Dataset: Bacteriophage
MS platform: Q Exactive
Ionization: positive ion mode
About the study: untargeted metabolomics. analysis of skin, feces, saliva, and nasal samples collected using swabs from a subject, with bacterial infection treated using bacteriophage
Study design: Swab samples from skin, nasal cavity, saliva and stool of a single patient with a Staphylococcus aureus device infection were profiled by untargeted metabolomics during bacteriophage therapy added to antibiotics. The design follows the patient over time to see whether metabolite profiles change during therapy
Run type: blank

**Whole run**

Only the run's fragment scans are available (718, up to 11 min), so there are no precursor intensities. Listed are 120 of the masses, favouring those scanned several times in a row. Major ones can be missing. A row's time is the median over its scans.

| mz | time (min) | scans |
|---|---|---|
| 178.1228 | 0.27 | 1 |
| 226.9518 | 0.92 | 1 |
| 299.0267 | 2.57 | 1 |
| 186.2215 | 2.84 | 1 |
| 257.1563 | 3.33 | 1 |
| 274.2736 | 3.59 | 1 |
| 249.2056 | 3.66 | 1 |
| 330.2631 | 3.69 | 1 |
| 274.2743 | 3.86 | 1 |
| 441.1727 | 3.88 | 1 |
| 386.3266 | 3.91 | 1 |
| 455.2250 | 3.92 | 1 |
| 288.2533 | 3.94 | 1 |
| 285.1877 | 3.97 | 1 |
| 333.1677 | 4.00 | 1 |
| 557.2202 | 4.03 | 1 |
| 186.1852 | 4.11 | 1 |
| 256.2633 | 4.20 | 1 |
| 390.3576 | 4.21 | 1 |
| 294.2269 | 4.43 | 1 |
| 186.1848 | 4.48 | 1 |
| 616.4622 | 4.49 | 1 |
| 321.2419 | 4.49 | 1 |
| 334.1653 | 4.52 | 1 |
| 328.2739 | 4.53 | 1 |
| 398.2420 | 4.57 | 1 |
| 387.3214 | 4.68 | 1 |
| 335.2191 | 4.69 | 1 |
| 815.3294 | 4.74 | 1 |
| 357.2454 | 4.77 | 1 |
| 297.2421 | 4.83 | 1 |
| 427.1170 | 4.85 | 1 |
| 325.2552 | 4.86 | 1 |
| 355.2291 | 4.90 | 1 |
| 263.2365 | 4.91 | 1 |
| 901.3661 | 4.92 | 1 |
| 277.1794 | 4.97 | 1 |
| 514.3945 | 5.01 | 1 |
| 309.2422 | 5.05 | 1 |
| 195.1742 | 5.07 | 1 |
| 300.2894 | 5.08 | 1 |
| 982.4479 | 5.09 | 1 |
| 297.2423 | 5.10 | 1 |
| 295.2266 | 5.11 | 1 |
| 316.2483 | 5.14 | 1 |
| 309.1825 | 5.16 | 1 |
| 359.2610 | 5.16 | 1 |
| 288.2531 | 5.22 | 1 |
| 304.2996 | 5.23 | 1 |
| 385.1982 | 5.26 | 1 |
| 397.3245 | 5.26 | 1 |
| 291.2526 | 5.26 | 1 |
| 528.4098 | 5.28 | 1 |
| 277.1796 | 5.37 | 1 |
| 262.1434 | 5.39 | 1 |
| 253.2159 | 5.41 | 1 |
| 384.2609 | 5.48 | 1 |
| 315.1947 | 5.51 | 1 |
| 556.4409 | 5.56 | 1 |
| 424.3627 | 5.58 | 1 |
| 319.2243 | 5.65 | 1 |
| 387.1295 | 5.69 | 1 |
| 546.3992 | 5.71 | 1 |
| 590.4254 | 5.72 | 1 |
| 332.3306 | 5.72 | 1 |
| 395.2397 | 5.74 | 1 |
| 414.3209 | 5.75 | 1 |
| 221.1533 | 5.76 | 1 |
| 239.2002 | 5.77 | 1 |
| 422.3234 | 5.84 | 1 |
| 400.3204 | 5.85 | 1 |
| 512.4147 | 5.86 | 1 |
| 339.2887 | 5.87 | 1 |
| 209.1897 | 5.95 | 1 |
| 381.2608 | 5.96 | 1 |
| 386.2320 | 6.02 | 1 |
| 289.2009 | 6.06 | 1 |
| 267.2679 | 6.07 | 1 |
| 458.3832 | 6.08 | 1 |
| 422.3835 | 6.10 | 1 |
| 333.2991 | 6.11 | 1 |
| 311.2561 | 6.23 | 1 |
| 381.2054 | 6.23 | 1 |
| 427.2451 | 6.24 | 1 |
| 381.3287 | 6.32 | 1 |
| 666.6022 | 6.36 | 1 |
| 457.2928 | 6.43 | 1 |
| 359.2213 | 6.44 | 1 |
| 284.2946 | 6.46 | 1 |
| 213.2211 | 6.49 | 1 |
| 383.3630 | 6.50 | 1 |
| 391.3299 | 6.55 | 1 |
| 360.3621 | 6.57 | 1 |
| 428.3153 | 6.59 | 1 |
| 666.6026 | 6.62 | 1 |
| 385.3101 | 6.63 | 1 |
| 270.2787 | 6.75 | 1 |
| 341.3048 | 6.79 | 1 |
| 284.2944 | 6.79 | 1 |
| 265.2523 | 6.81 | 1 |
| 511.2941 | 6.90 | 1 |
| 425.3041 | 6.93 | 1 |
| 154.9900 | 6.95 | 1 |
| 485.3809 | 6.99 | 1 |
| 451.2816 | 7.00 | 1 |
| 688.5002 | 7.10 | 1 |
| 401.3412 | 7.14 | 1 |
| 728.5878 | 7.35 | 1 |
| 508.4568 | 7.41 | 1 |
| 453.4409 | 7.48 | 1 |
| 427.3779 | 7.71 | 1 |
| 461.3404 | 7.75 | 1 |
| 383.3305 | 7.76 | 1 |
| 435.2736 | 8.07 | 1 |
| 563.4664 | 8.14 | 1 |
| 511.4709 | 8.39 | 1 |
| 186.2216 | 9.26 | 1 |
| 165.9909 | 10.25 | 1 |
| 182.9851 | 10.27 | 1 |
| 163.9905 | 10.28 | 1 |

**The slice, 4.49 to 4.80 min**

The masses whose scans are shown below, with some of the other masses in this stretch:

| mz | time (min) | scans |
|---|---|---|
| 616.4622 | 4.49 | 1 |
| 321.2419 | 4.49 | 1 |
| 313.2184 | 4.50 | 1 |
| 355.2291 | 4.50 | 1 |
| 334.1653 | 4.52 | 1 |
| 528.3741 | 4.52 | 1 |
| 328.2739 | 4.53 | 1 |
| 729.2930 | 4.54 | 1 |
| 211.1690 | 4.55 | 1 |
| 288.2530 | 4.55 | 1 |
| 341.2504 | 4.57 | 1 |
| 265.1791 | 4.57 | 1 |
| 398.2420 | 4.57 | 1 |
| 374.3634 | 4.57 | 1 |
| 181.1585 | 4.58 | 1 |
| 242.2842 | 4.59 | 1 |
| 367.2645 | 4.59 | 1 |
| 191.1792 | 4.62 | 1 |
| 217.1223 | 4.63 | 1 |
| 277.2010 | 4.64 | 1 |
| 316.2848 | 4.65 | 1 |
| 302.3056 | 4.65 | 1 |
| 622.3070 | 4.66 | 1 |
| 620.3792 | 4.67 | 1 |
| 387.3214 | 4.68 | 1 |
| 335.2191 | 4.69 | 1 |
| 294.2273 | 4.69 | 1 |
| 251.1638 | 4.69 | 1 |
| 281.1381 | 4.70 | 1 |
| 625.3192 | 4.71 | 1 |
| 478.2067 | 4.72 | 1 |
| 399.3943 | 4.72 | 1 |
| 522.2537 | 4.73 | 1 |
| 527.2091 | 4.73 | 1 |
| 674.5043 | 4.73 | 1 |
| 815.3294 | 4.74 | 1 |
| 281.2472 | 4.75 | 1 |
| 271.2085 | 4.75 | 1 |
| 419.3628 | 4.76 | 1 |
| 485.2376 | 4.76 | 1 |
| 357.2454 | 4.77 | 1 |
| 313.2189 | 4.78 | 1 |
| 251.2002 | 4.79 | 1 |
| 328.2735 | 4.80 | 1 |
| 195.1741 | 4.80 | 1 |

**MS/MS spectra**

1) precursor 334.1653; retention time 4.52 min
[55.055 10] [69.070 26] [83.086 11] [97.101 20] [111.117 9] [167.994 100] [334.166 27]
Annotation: Ion C19H28NS2+, likely [M+H]+ of C19H27NS2; structure open. Estimated probability 0.84. Class: Benzothiazoles.
Annotated peaks: 55.055 C4H7+; 69.070 C5H9+; 83.086 C6H11+; 97.101 C7H13+; 111.117 C8H15+; 167.994 C7H6NS2+; 334.166 C19H28NS2+ precursor

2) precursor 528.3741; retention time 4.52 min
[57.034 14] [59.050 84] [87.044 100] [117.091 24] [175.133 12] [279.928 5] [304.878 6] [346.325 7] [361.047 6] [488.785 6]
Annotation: Ion C25H54NO10+, likely [M+NH4]+ of C25H50O10; structure open. Estimated probability 0.87.
Annotated peaks: 57.034 C3H5O+; 59.050 C3H7O+; 87.044 C4H7O2+; 117.091 C6H13O2+; 175.133 C9H19O3+

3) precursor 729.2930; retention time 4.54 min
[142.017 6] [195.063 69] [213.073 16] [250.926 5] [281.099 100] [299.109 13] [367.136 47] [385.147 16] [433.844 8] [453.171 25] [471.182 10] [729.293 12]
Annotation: Ion C32H50NaO17+, likely [M+Na]+ of C32H50O17; structure open. Estimated probability 0.98.
Chance of each structure for C32H50O17 [M+Na]+: 0.23 CC(O)CC(=O)OC(C)CC(=O)OC(C)CC(=O)OC(C)CC(=O)OC(C)CC(=O)OC(C)CC(=O)OC(C)CC(=O)OC(C)CC(=O)O (in silico); 0.77 not listed
Annotated peaks: 195.063 C8H12NaO4+; 213.073 C8H14NaO5+; 281.099 C12H18NaO6+; 299.109 C12H20NaO7+; 367.136 C16H24NaO8+; 385.147 C16H26NaO9+; 471.182 C20H32NaO11+; 729.293 C32H50NaO17+ precursor

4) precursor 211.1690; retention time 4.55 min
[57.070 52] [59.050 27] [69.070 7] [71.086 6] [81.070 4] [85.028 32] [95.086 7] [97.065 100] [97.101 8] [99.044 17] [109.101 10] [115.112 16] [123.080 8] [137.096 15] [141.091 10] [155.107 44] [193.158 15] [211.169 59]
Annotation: Ion C13H23O2+, likely [M+H]+ of C13H22O2; structure open. Estimated probability 0.87.
Annotated peaks: 57.070 C4H9+; 59.050 C3H7O+; 69.070 C5H9+; 71.086 C5H11+; 81.070 C6H9+; 85.028 C4H5O2+; 95.086 C7H11+; 97.065 C6H9O+; 97.101 C7H13+; 99.044 C5H7O2+; 109.101 C8H13+; 115.112 C7H15O+; 123.080 C8H11O+; 137.096 C9H13O+; 141.091 C8H13O2+; 155.107 C9H15O2+; 193.158 C13H21O+; 211.169 C13H23O2+ precursor

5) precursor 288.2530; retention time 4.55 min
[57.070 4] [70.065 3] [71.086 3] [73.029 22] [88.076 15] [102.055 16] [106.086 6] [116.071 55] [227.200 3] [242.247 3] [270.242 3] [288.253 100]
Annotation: Ion C16H34NO3+, likely [M+H]+ of C16H33NO3; structure open. Estimated probability 0.86.
Annotated peaks: 57.070 C4H9+; 70.065 C4H8N+; 71.086 C5H11+; 73.029 C3H5O2+; 88.076 C4H10NO+; 102.055 C4H8NO2+; 106.086 C4H12NO2+; 116.071 C5H10NO2+; 227.200 C14H27O2+; 242.247 C15H32NO+; 270.242 C16H32NO2+; 288.253 C16H34NO3+ precursor

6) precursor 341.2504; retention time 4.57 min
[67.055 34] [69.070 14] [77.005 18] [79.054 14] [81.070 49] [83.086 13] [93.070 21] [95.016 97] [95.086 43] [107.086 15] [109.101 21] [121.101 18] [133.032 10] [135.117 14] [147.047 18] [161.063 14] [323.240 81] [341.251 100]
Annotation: Level 4: C20H37O2S+.
Annotated peaks: 67.055 C5H7+; 69.070 C5H9+; 77.005 C2H5OS+; 79.054 C6H7+; 81.070 C6H9+; 83.086 C6H11+; 93.070 C7H9+; 95.016 C2H7O2S+; 95.086 C7H11+; 107.086 C8H11+; 109.101 C8H13+; 121.101 C9H13+; 133.032 C5H9O2S+; 135.117 C10H15+; 147.047 C6H11O2S+; 161.063 C7H13O2S+; 323.240 C20H35OS+; 341.251 C20H37O2S+ precursor

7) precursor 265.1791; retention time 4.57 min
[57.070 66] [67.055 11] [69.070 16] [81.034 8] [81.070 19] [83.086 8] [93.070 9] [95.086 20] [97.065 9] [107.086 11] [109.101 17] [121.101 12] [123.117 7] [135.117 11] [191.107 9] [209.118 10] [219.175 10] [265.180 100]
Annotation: Composition C16H25O3+; not identified further. Estimated probability 1.00.
Annotated peaks: 57.070 C4H9+; 67.055 C5H7+; 69.070 C5H9+; 81.034 C5H5O+; 81.070 C6H9+; 83.086 C6H11+; 93.070 C7H9+; 95.086 C7H11+; 97.065 C6H9O+; 107.086 C8H11+; 109.101 C8H13+; 121.101 C9H13+; 123.117 C9H15+; 135.117 C10H15+; 191.107 C12H15O2+; 209.118 C12H17O3+; 219.175 C15H23O+; 265.180 C16H25O3+ precursor

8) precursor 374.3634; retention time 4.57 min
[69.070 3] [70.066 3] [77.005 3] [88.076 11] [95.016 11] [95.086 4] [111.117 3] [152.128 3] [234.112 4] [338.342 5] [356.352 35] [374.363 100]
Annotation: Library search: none. No formula scored well. Neutral losses: H2O to 356.352, 2 H2O to 338.342. Fragments with one fitting formula: 111.117 C8H15+, 95.086 C7H11+, 88.076 C4H10NO+, 70.066 C4H8N+, 69.070 C5H9+.

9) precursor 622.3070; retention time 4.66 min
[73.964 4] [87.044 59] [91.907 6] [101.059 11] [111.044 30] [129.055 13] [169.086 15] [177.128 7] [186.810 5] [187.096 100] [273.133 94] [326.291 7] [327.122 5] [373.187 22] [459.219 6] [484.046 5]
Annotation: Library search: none. No formula scored well. Fragments with one fitting formula: 169.086 C9H13O3+, 129.055 C6H9O3+, 111.044 C6H7O2+, 101.059 C5H9O2+, 87.044 C4H7O2+.

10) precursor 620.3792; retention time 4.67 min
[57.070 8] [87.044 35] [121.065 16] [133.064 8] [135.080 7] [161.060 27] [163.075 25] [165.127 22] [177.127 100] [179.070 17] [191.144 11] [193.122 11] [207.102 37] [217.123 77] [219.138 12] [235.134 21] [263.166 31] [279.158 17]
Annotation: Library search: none. No formula scored well. Fragments with one fitting formula: 165.127 C11H17O+, 135.080 C9H11O+, 133.064 C9H9O+, 121.065 C8H9O+, 87.044 C4H7O2+, 57.070 C4H9+.

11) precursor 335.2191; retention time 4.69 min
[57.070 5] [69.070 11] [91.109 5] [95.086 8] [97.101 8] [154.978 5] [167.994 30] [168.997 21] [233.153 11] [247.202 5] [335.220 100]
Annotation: Tentative composition C18H32NaO4+. Another ion of the same compound would help confirm this.

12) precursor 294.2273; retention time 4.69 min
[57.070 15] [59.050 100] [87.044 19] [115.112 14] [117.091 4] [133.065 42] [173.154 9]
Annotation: Composition C14H32NO5+; not identified further. Estimated probability 1.00.
Annotated peaks: 57.070 C4H9+; 59.050 C3H7O+; 87.044 C4H7O2+; 115.112 C7H15O+; 117.091 C6H13O2+; 133.065 C9H9O+; 173.154 C10H21O2+

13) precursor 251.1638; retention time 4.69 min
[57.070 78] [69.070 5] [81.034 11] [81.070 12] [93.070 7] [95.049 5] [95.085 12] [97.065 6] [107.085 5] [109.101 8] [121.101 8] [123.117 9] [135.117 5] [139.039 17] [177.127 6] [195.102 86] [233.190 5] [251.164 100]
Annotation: Ion C15H23O3+, likely [M+H]+ of C15H22O3; structure open. Estimated probability 0.98.
Chance of each structure for C15H22O3 [M+H]+: 0.15 3,5-Di-Tert-Butyl-4-Hydroxybenzoic Acid, CC(C)(C)c1cc(C(=O)O)cc(C(C)(C)C)c1O; 0.85 not listed
Annotated peaks: 57.070 C4H9+; 69.070 C5H9+; 81.034 C5H5O+; 81.070 C6H9+; 93.070 C7H9+; 95.049 C6H7O+; 95.085 C7H11+; 97.065 C6H9O+; 107.085 C8H11+; 109.101 C8H13+; 121.101 C9H13+; 123.117 C9H15+; 135.117 C10H15+; 139.039 C7H7O3+; 177.127 C12H17O+; 195.102 C11H15O3+; 251.164 C15H23O3+ precursor

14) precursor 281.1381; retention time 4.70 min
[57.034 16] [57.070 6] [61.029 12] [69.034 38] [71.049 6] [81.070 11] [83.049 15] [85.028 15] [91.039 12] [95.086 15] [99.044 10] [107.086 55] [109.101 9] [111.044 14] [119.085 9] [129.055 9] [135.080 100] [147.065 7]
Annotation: Composition C15H21O5+; not identified further. Estimated probability 1.00.
Chance of each structure for C15H22O6 [M+H-H2O]+: 0.27 Cc1ccc(C2OC(CO)C(O)C(C(O)CO)O2)cc1C; 0.09 Cc1ccc(C2OCC(O)C(C(O)C(O)CO)O2)cc1C; 0.07 Cc1ccc(C2OCC(O)C(C(O)C(O)CO)O2)c(C)c1; 0.57 not listed
Annotated peaks: 57.034 C3H5O+; 57.070 C4H9+; 61.029 C2H5O2+; 69.034 C4H5O+; 71.049 C4H7O+; 81.070 C6H9+; 83.049 C5H7O+; 85.028 C4H5O2+; 91.039 C3H7O3+; 95.086 C7H11+; 99.044 C5H7O2+; 107.086 C8H11+; 109.101 C8H13+; 111.044 C6H7O2+; 119.085 C9H11+; 129.055 C6H9O3+; 135.080 C9H11O+; 147.065 C6H11O4+

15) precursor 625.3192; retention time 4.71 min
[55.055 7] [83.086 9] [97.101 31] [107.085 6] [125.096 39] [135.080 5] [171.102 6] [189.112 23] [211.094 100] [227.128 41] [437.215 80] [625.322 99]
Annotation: Tentative composition C30H50NaO12+.
Annotated peaks: 55.055 C4H7+; 83.086 C6H11+; 97.101 C7H13+; 107.085 C8H11+; 125.096 C8H13O+; 135.080 C9H11O+; 171.102 C9H15O3+; 189.112 C9H17O4+; 211.094 C9H16NaO4+; 227.128 C12H19O4+; 437.215 C21H34NaO8+; 625.322 C30H50NaO12+ precursor

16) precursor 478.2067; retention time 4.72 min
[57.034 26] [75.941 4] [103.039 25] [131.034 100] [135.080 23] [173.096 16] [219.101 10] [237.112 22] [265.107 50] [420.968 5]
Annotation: Ion C24H32NO9+, likely [M+NH4]+ of C24H28O9; structure open. Estimated probability 0.89.
Chance of each structure for C24H28O9 [M+NH4]+: 0.22 CC(C)(c1ccc(OCC(O)COC=O)cc1)c1ccc(OCC(COC=O)OC=O)cc1 (in silico); 0.78 not listed
Annotated peaks: 57.034 C3H5O+; 103.039 C4H7O3+; 131.034 C5H7O4+; 135.080 C9H11O+; 173.096 C12H13O+; 219.101 C13H15O3+; 237.112 C13H17O4+; 265.107 C14H17O5+

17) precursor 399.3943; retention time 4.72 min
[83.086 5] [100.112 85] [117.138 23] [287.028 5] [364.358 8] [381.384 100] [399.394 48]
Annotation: Composition C24H51N2O2+; not identified further. Estimated probability 1.00. Class: Fatty Acyls.
Annotated peaks: 83.086 C6H11+; 100.112 C6H14N+; 117.138 C6H17N2+; 364.358 C24H46NO+; 381.384 C24H49N2O+; 399.394 C24H51N2O2+ precursor

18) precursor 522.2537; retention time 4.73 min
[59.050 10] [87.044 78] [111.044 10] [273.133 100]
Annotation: C23H40NO12+ fits the precursor's mass; [M+NH4]+ of C23H36O12. Structure not assigned.
Annotated peaks: 59.050 C3H7O+; 87.044 C4H7O2+; 111.044 C6H7O2+; 273.133 C13H21O6+

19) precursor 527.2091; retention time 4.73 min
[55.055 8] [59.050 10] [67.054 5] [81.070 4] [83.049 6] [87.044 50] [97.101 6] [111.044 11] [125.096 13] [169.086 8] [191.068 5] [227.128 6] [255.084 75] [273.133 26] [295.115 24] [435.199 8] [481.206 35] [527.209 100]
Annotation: Elutes with scan 18, and together they fit one molecule, C23H36O12, as [M+NH4]+ there and [M+Na]+ here. Without that clue: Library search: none. No formula scored well. Fragments with one fitting formula: 125.096 C8H13O+, 111.044 C6H7O2+, 97.101 C7H13+, 87.044 C4H7O2+, 83.049 C5H7O+, 81.070 C6H9+, 67.054 C5H7+, 59.050 C3H7O+, 55.055 C4H7+.

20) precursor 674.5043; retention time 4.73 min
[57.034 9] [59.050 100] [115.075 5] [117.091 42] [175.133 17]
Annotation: Best structure, with high confidence: PPG (11), CC(O)COC(C)COC(C)COC(C)COC(C)COC(C)COC(C)COC(C)COC(C)COC(C)COC(C)CO (C33H68O12, [M+NH4]+). Estimated probability 0.94.
Chance of each structure for C33H68O12 [M+NH4]+: 0.94 PPG (11), CC(O)COC(C)COC(C)COC(C)COC(C)COC(C)COC(C)COC(C)COC(C)COC(C)COC(C)CO; 0.06 not listed
Annotated peaks: 57.034 C3H5O+; 59.050 C3H7O+; 115.075 C6H11O2+; 117.091 C6H13O2+; 175.133 C9H19O3+

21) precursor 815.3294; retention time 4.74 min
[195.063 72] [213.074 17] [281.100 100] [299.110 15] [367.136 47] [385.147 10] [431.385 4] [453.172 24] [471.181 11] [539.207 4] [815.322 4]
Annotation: [M+Na]+ of C36H56O19, probably CC(O)CC(=O)OC(C)CC(=O)OC(C)CC(=O)OC(C)CC(=O)OC(C)CC(=O)OC(C)CC(=O)OC(C)CC(=O)OC(C)CC(=O)OC(C)CC(=O)O. Estimated probability 0.78.
Chance of each structure for C36H56O19 [M+Na]+: 0.78 CC(O)CC(=O)OC(C)CC(=O)OC(C)CC(=O)OC(C)CC(=O)OC(C)CC(=O)OC(C)CC(=O)OC(C)CC(=O)OC(C)CC(=O)OC(C)CC(=O)O; 0.22 not listed
Annotated peaks: 195.063 C8H12NaO4+; 213.074 C8H14NaO5+; 281.100 C12H18NaO6+; 299.110 C12H20NaO7+; 367.136 C16H24NaO8+; 385.147 C16H26NaO9+; 453.172 C20H30NaO10+; 815.322 C36H56NaO19+ precursor

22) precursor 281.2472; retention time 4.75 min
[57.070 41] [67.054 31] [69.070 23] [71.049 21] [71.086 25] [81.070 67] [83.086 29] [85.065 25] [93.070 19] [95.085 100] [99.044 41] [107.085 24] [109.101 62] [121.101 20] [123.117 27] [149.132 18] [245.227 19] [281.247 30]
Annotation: Composition C18H33O2+; not identified further. Estimated probability 1.00.
Chance of each structure for C18H32O2 [M+H]+: 0.06 octadec-9-ene-2,5-dione, CCCCCCCCC=CCCCC(=O)CCC(C)=O; 0.94 not listed
Annotated peaks: 57.070 C4H9+; 67.054 C5H7+; 69.070 C5H9+; 71.049 C4H7O+; 71.086 C5H11+; 81.070 C6H9+; 83.086 C6H11+; 85.065 C5H9O+; 93.070 C7H9+; 95.085 C7H11+; 99.044 C5H7O2+; 107.085 C8H11+; 109.101 C8H13+; 121.101 C9H13+; 123.117 C9H15+; 149.132 C11H17+; 245.227 C18H29+; 281.247 C18H33O2+ precursor

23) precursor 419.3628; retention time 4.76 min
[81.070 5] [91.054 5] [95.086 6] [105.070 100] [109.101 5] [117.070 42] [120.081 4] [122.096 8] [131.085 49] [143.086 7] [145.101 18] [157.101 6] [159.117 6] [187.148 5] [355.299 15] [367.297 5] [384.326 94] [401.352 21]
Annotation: Ion C26H47N2O2+, likely [M+H]+ of C26H46N2O2; structure open. Estimated probability 0.85.
Annotated peaks: 81.070 C6H9+; 91.054 C7H7+; 95.086 C7H11+; 105.070 C8H9+; 109.101 C8H13+; 117.070 C9H9+; 120.081 C8H10N+; 122.096 C8H12N+; 131.085 C10H11+; 143.086 C11H11+; 145.101 C11H13+; 157.101 C12H13+; 159.117 C12H15+; 187.148 C14H19+; 355.299 C25H39O+; 384.326 C26H42NO+; 401.352 C26H45N2O+

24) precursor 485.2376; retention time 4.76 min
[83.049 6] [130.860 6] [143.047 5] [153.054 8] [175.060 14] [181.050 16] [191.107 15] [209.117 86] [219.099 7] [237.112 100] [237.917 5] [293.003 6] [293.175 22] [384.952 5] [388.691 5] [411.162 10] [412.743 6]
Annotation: Tentative composition C24H37O10+. Estimated probability 0.57.
Annotated peaks: 83.049 C5H7O+; 153.054 C8H9O3+; 175.060 C7H11O5+; 181.050 C9H9O4+; 191.107 C12H15O2+; 209.117 C12H17O3+; 237.112 C13H17O4+; 293.175 C17H25O4+

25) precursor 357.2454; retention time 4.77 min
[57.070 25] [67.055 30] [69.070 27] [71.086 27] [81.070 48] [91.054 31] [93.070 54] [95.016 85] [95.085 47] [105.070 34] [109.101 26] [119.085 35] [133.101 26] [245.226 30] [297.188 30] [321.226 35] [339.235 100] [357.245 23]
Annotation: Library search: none. Ranked ion formulas (unconfirmed): C20H37O3S+, score 0.77. Assuming C20H37O3S+: peaks explained: 339.235 C20H35O2S+, 321.226 C20H33OS+, 297.188 C17H29O2S+, 245.226 C18H29+, 133.101 C10H13+, 119.085 C9H11+, 109.101 C8H13+, 105.070 C8H9+, 95.085 C7H11+, 95.016 C2H7O2S+, 93.070 C7H9+, 91.054 C7H7+, 81.070 C6H9+, 71.086 C5H11+, 69.070 C5H9+, 67.055 C5H7+, 57.070 C4H9+. Neutral losses: H2O to 339.235, 2 H2O to 321.226.

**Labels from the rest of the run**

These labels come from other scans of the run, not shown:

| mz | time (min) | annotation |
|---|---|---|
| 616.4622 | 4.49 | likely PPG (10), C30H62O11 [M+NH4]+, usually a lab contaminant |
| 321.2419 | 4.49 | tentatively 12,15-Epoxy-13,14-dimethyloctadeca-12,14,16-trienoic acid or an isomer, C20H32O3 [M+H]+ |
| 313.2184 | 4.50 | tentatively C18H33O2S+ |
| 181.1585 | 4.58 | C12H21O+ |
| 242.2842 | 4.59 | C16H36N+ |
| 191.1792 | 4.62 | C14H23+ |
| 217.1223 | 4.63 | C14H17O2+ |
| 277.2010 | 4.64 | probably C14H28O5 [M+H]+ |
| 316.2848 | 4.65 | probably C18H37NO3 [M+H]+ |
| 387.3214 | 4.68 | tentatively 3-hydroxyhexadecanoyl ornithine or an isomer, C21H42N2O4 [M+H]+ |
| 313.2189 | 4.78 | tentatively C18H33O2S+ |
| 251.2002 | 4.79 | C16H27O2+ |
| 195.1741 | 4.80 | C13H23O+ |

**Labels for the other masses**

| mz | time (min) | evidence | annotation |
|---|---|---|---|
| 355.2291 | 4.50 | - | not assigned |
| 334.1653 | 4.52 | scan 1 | probably C19H27NS2 [M+H]+ |
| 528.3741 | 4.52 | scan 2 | probably C25H50O10 [M+NH4]+ |
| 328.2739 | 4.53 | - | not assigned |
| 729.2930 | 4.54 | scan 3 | probably C32H50O17 [M+Na]+ |
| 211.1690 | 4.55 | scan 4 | probably C13H22O2 [M+H]+ |
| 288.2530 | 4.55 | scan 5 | probably C16H33NO3 [M+H]+ |
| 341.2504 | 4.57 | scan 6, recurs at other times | C20H37O2S+ (perhaps background, or a peak's tail) |
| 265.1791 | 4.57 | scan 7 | C16H25O3+ |
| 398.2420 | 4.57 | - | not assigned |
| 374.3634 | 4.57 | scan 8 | not assigned |
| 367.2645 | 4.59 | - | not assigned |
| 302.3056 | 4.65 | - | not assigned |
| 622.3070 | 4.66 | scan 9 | not assigned |
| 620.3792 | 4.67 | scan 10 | not assigned |
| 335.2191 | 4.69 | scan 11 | tentatively C18H32NaO4+ |
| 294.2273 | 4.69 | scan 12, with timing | probably [M+NH4]+ of the molecule that gives 277.2010 (C14H28O5) |
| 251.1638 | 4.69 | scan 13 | probably C15H22O3 [M+H]+ |
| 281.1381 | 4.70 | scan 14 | C15H21O5+ |
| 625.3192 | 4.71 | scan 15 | tentatively C30H50NaO12+ |
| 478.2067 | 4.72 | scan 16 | probably C24H28O9 [M+NH4]+ |
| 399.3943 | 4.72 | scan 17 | C24H51N2O2+ |
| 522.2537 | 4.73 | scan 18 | probably C23H36O12 [M+NH4]+ |
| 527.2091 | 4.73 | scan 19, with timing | probably [M+Na]+ of the molecule that gives 522.2537 (C23H36O12) |
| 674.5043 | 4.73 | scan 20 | PPG (11), C33H68O12 [M+NH4]+, usually a lab contaminant |
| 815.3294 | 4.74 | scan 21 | likely CC(O)CC(=O)OC(C)CC(=O)OC(C)CC(=O)OC(C)CC(=O)OC(C)CC(=O)OC(C)CC(=O)OC(C)CC(=O)OC(C)CC(=O)OC(C)CC(=O)O, C36H56O19 [M+Na]+, usually a lab contaminant |
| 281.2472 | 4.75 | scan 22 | C18H33O2+ |
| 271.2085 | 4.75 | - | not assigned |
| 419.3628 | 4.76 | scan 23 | probably C26H46N2O2 [M+H]+ |
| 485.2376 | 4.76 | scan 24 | tentatively C24H37O10+ |
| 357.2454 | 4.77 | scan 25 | not assigned |
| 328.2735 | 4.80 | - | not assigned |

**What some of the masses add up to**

- At 4.64 min, 2 masses probably come from one molecule, C14H28O5: 277.2010 [M+H]+ and 294.2273 [M+NH4]+.
- At 4.73 min, 2 masses probably come from one molecule, C23H36O12: 522.2537 [M+NH4]+ and 527.2091 [M+Na]+.